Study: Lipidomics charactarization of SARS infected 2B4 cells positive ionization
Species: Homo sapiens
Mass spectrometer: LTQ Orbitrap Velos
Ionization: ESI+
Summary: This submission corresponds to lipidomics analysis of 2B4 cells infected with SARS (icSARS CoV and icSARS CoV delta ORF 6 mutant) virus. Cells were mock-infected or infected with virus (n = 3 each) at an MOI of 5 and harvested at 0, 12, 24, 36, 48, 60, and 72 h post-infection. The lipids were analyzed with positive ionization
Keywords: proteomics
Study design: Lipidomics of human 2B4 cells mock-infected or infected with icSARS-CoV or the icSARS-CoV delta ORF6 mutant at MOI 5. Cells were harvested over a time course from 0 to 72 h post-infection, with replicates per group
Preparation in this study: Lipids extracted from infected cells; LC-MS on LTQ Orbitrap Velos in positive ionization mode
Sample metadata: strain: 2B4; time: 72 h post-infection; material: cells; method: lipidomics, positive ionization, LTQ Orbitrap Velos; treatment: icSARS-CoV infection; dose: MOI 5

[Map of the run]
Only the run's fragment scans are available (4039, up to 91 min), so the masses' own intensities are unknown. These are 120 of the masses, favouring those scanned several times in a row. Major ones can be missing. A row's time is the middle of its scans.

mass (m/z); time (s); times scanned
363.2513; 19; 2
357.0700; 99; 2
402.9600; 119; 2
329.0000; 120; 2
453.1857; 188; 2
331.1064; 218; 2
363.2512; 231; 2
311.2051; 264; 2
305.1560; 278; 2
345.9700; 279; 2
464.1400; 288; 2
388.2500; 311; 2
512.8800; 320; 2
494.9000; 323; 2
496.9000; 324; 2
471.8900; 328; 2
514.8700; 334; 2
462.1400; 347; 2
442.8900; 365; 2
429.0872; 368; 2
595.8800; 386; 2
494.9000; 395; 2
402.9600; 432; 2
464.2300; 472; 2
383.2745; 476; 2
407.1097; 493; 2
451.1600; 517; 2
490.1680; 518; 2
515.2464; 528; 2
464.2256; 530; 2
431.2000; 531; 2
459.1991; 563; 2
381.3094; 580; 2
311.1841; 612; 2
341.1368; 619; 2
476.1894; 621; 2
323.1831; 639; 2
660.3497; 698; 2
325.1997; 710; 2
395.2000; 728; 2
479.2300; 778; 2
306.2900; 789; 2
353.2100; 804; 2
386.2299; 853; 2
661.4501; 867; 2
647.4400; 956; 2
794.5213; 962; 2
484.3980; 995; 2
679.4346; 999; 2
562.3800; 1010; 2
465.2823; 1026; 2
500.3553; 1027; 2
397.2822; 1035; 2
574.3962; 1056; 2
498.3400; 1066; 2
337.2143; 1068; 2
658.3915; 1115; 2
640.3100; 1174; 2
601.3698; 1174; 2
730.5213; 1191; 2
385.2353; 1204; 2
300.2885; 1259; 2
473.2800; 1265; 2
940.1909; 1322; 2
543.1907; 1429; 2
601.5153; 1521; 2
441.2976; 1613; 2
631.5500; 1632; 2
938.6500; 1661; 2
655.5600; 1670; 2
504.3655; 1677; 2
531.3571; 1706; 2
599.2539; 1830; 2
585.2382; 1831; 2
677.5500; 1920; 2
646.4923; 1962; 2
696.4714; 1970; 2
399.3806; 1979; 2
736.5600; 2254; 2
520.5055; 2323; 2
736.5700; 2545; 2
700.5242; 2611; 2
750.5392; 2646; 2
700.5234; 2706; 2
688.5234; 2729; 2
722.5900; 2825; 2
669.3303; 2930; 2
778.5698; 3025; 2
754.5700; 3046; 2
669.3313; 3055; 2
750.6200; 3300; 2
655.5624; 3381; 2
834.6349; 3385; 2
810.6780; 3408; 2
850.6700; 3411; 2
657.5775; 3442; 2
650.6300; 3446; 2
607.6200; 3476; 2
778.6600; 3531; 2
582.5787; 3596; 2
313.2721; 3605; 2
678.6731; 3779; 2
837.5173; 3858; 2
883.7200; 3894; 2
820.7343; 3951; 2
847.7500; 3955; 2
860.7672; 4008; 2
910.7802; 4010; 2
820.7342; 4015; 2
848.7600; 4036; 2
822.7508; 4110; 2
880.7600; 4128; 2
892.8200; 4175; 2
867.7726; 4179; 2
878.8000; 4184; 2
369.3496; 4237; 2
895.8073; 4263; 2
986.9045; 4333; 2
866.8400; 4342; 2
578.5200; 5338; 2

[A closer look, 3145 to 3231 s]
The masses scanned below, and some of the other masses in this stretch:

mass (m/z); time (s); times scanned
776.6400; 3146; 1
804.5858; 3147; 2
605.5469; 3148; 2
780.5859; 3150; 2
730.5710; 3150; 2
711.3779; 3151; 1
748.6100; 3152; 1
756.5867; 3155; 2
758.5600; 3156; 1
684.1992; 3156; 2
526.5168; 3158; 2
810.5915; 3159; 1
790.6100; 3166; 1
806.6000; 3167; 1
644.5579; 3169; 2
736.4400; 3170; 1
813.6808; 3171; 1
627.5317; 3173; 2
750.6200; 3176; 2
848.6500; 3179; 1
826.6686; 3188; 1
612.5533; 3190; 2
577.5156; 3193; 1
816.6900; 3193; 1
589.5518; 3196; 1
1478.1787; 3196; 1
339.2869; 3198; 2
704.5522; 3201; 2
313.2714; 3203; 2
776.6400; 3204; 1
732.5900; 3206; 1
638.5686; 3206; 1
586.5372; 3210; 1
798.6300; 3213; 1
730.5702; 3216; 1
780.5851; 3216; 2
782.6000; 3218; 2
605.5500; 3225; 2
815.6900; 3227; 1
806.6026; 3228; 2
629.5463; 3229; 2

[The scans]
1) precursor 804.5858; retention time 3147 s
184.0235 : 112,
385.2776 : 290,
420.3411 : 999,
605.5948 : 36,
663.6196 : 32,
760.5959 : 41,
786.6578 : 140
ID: The ion is C47H83NO7P+. A better scan would help confirm this.

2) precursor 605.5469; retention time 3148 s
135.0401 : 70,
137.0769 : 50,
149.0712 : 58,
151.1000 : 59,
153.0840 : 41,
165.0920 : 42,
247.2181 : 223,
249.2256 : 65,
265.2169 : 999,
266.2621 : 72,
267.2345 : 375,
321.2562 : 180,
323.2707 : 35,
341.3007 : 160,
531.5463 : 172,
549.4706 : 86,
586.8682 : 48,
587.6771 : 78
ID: The ion is C39H73O4+. A better scan would help confirm this.

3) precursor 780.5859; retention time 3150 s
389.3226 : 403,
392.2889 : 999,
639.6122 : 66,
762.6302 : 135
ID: Ion formula probably C45H83NO7P+. Confidence 0.82.
Peaks:
- m/z 392.2889 C24H40O4+•

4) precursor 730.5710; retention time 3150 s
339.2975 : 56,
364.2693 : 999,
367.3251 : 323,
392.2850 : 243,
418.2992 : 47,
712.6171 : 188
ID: The ion is C41H81NO7P+. A better scan would help confirm this.

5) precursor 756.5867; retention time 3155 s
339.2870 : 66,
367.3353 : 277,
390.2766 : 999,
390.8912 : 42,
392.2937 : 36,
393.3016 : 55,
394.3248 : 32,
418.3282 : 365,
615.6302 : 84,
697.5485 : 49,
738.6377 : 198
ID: Ion C43H83NO7P+, likely [M+H]+ of C43H82NO7P; structure open. Confidence 0.90. Likely class: Glycerophospholipids. A better scan would help confirm this.
Peaks:
- m/z 697.5485 C41H78O6P+ (loss of C2H5NO)
- m/z 418.3282 C26H44NO3+
- m/z 367.3353 C27H43+
- m/z 339.2870 C21H39O3+

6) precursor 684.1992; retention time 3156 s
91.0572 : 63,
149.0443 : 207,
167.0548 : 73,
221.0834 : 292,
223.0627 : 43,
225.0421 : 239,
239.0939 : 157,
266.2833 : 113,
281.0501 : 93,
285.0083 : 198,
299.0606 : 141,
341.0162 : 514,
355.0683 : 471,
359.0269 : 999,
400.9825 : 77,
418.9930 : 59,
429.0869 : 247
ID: Reads as siloxane background ion. Confidence 0.95.

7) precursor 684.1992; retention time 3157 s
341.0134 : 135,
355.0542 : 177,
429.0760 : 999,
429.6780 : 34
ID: Reads as siloxane background ion. A better scan would help confirm this. Confidence 0.93.

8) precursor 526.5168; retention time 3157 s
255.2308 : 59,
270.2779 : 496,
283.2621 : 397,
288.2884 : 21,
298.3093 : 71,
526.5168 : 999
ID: The ion is C33H68NO3+. Confidence 0.98.
Peaks:
- m/z 526.5168 precursor
- m/z 298.3093 C19H40NO+
- m/z 288.2884 C17H38NO2+
- m/z 283.2621 C18H35O2+
- m/z 270.2779 C17H36NO+
- m/z 255.2308 C16H31O2+

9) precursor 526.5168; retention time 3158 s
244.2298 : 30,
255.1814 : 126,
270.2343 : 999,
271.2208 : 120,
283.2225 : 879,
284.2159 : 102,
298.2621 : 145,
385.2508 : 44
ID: The ion is C33H68NO3+. A better scan would help confirm this.

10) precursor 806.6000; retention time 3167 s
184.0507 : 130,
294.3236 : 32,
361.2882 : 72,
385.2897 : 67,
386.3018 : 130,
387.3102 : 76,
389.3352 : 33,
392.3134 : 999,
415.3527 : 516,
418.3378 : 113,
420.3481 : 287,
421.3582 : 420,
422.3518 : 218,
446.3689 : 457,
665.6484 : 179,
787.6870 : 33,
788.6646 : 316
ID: Ion formula probably C47H85NO7P+. A better scan would help confirm this. Confidence 0.73.
Peaks:
- m/z 392.3134 C24H42NO3+
- m/z 361.2882 C27H37+

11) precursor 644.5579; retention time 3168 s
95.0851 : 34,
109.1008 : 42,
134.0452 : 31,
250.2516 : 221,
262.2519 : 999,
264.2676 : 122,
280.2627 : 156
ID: Ion formula probably C41H74NO4+. A better scan would help confirm this. Confidence 0.77.
Peaks:
- m/z 280.2627 C18H34NO+
- m/z 264.2676 C18H34N+
- m/z 262.2519 C18H32N+
- m/z 250.2516 C17H32N+
- m/z 109.1008 C8H13+

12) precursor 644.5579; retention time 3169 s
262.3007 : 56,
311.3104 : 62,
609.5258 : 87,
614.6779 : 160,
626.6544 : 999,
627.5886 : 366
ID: Ion formula probably C41H74NO4+. A better scan would help confirm this. Much of the strong signal is not assigned to this ion.

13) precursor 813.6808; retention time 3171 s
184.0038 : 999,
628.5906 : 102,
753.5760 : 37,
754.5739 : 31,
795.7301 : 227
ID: Ion formula probably C47H94N2O6P+.

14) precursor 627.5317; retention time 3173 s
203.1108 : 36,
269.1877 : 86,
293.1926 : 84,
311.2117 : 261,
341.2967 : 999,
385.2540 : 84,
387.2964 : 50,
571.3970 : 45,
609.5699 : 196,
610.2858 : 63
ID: The ion is C41H71O4+. A better scan would help confirm this. Much of the strong signal is not assigned to this ion.

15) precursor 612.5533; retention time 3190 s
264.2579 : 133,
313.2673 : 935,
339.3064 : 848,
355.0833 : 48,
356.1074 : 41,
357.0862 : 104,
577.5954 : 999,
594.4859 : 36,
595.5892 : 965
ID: Ion formula probably C37H74NO5+. Much of the strong signal is not assigned to this ion.

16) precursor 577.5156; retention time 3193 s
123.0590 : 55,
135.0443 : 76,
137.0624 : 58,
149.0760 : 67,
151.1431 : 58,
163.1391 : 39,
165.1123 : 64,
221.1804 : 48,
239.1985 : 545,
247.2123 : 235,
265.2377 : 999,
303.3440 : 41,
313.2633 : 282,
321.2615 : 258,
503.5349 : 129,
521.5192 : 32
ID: Ion formula probably C37H69O4+. A better scan would help confirm this.

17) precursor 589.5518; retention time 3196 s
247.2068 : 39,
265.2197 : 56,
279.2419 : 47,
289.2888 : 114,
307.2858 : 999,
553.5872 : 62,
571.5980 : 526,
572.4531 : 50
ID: The ion is C39H73O3+. A better scan would help confirm this. Much of the strong signal is not assigned to this ion.

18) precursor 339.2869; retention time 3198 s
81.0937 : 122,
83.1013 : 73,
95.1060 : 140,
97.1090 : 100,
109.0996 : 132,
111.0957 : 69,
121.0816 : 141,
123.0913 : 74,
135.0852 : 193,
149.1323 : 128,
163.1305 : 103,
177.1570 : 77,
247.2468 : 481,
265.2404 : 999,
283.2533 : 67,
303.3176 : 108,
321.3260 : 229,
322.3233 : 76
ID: The ion is C21H39O3+. A better scan would help confirm this. Much of the strong signal is not assigned to this ion.

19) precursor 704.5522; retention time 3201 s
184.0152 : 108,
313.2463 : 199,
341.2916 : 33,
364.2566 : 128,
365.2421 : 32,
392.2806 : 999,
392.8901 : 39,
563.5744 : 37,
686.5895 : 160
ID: Ion formula probably C39H79NO7P+. A better scan would help confirm this.

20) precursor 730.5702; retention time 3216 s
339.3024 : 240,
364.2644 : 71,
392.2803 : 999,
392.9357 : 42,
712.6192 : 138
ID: The ion is C41H81NO7P+.

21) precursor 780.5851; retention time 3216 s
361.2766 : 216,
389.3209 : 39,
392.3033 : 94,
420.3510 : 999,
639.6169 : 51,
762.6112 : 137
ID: Ion formula probably C45H83NO7P+. Confidence 0.80. Likely class: Glycerophospholipids.

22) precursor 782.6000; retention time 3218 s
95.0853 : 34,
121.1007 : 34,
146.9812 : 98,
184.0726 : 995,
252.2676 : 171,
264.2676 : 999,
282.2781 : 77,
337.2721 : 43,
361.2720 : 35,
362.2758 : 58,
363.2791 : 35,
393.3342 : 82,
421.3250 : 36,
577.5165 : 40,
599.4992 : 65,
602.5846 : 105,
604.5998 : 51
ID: The ion is C45H85NO7P+. Confidence 0.91. Likely class: Glycerophospholipids.
Peaks:
- m/z 604.5998 C40H78NO2+ (loss of C5H7O5P)
- m/z 602.5846 C40H76NO2+ (loss of C5H9O5P)
- m/z 599.4992 C39H67O4+
- m/z 577.5165 C37H69O4+
- m/z 393.3342 C25H45O3+
- m/z 337.2721 C21H37O3+
- m/z 282.2781 C18H36NO+
- m/z 264.2676 C18H34N+
- m/z 252.2676 C17H34N+
- m/z 184.0726 C5H15NO4P+

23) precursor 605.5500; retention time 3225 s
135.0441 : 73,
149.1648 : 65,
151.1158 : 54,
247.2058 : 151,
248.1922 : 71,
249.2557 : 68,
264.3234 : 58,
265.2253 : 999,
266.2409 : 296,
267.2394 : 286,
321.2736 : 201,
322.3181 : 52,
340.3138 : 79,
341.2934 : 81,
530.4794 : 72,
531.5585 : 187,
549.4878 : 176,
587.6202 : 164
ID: The ion is C39H73O4+. A better scan would help confirm this.

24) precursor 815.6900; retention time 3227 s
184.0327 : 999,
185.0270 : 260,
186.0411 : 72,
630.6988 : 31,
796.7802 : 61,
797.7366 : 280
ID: Ion formula probably C51H92NO6+. What was isolated is the M+1 isotope of that ion.

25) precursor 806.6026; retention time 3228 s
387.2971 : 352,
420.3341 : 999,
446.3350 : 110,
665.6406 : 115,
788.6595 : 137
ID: The ion is C47H85NO7P+. Confidence 0.97. Likely class: Glycerophospholipids. A better scan would help confirm this.

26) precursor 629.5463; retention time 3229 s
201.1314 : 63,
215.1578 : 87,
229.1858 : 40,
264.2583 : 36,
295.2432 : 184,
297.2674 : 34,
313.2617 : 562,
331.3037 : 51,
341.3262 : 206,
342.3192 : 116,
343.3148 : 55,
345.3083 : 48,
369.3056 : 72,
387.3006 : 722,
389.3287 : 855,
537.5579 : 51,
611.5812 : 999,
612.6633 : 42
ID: The ion is C41H73O4+. A better scan would help confirm this. Much of the strong signal is not assigned to this ion.

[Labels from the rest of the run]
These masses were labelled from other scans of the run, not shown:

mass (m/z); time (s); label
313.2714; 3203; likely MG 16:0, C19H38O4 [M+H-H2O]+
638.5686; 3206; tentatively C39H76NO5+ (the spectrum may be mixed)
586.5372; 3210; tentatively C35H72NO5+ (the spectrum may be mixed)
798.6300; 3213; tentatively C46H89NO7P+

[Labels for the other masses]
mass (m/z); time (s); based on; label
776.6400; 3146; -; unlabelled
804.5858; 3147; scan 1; probably C47H83NO7P+
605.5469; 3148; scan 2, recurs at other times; probably C39H73O4+ (perhaps background, or a peak's tail)
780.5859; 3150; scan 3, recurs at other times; tentatively C45H83NO7P+ (perhaps background, or a peak's tail)
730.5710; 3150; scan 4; probably C41H81NO7P+
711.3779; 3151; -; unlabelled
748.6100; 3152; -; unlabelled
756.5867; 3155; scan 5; probably C43H82NO7P [M+H]+
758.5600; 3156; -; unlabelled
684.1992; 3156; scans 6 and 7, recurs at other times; probably a siloxane background ion (perhaps background, or a peak's tail)
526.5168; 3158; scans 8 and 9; C33H68NO3+
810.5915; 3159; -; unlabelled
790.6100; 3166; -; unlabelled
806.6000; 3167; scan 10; tentatively C47H85NO7P+
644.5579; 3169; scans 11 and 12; tentatively C41H74NO4+
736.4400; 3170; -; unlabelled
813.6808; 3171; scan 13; tentatively C47H94N2O6P+
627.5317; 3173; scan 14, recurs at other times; probably C41H71O4+ (the spectrum may be mixed) (perhaps background, or a peak's tail)
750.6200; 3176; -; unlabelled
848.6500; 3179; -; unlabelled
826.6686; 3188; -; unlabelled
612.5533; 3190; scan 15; tentatively C37H74NO5+ (the spectrum may be mixed)
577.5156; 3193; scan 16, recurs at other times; tentatively C37H69O4+ (perhaps background, or a peak's tail)
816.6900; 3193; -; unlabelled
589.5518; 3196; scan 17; probably C39H73O3+ (the spectrum may be mixed)
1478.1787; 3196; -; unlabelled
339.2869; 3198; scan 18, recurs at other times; probably C21H39O3+ (the spectrum may be mixed) (perhaps background, or a peak's tail)
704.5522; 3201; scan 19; tentatively C39H79NO7P+
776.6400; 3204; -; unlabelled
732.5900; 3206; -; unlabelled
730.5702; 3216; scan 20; probably C41H81NO7P+
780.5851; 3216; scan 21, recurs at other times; tentatively C45H83NO7P+ (perhaps background, or a peak's tail)
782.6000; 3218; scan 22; C45H85NO7P+
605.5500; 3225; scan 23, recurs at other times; probably C39H73O4+ (perhaps background, or a peak's tail)
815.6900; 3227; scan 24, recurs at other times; perhaps an isotope peak of C51H92NO6+ (perhaps background, or a peak's tail)
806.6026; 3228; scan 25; probably C47H85NO7P+
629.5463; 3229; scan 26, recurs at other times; probably C41H73O4+ (the spectrum may be mixed) (perhaps background, or a peak's tail)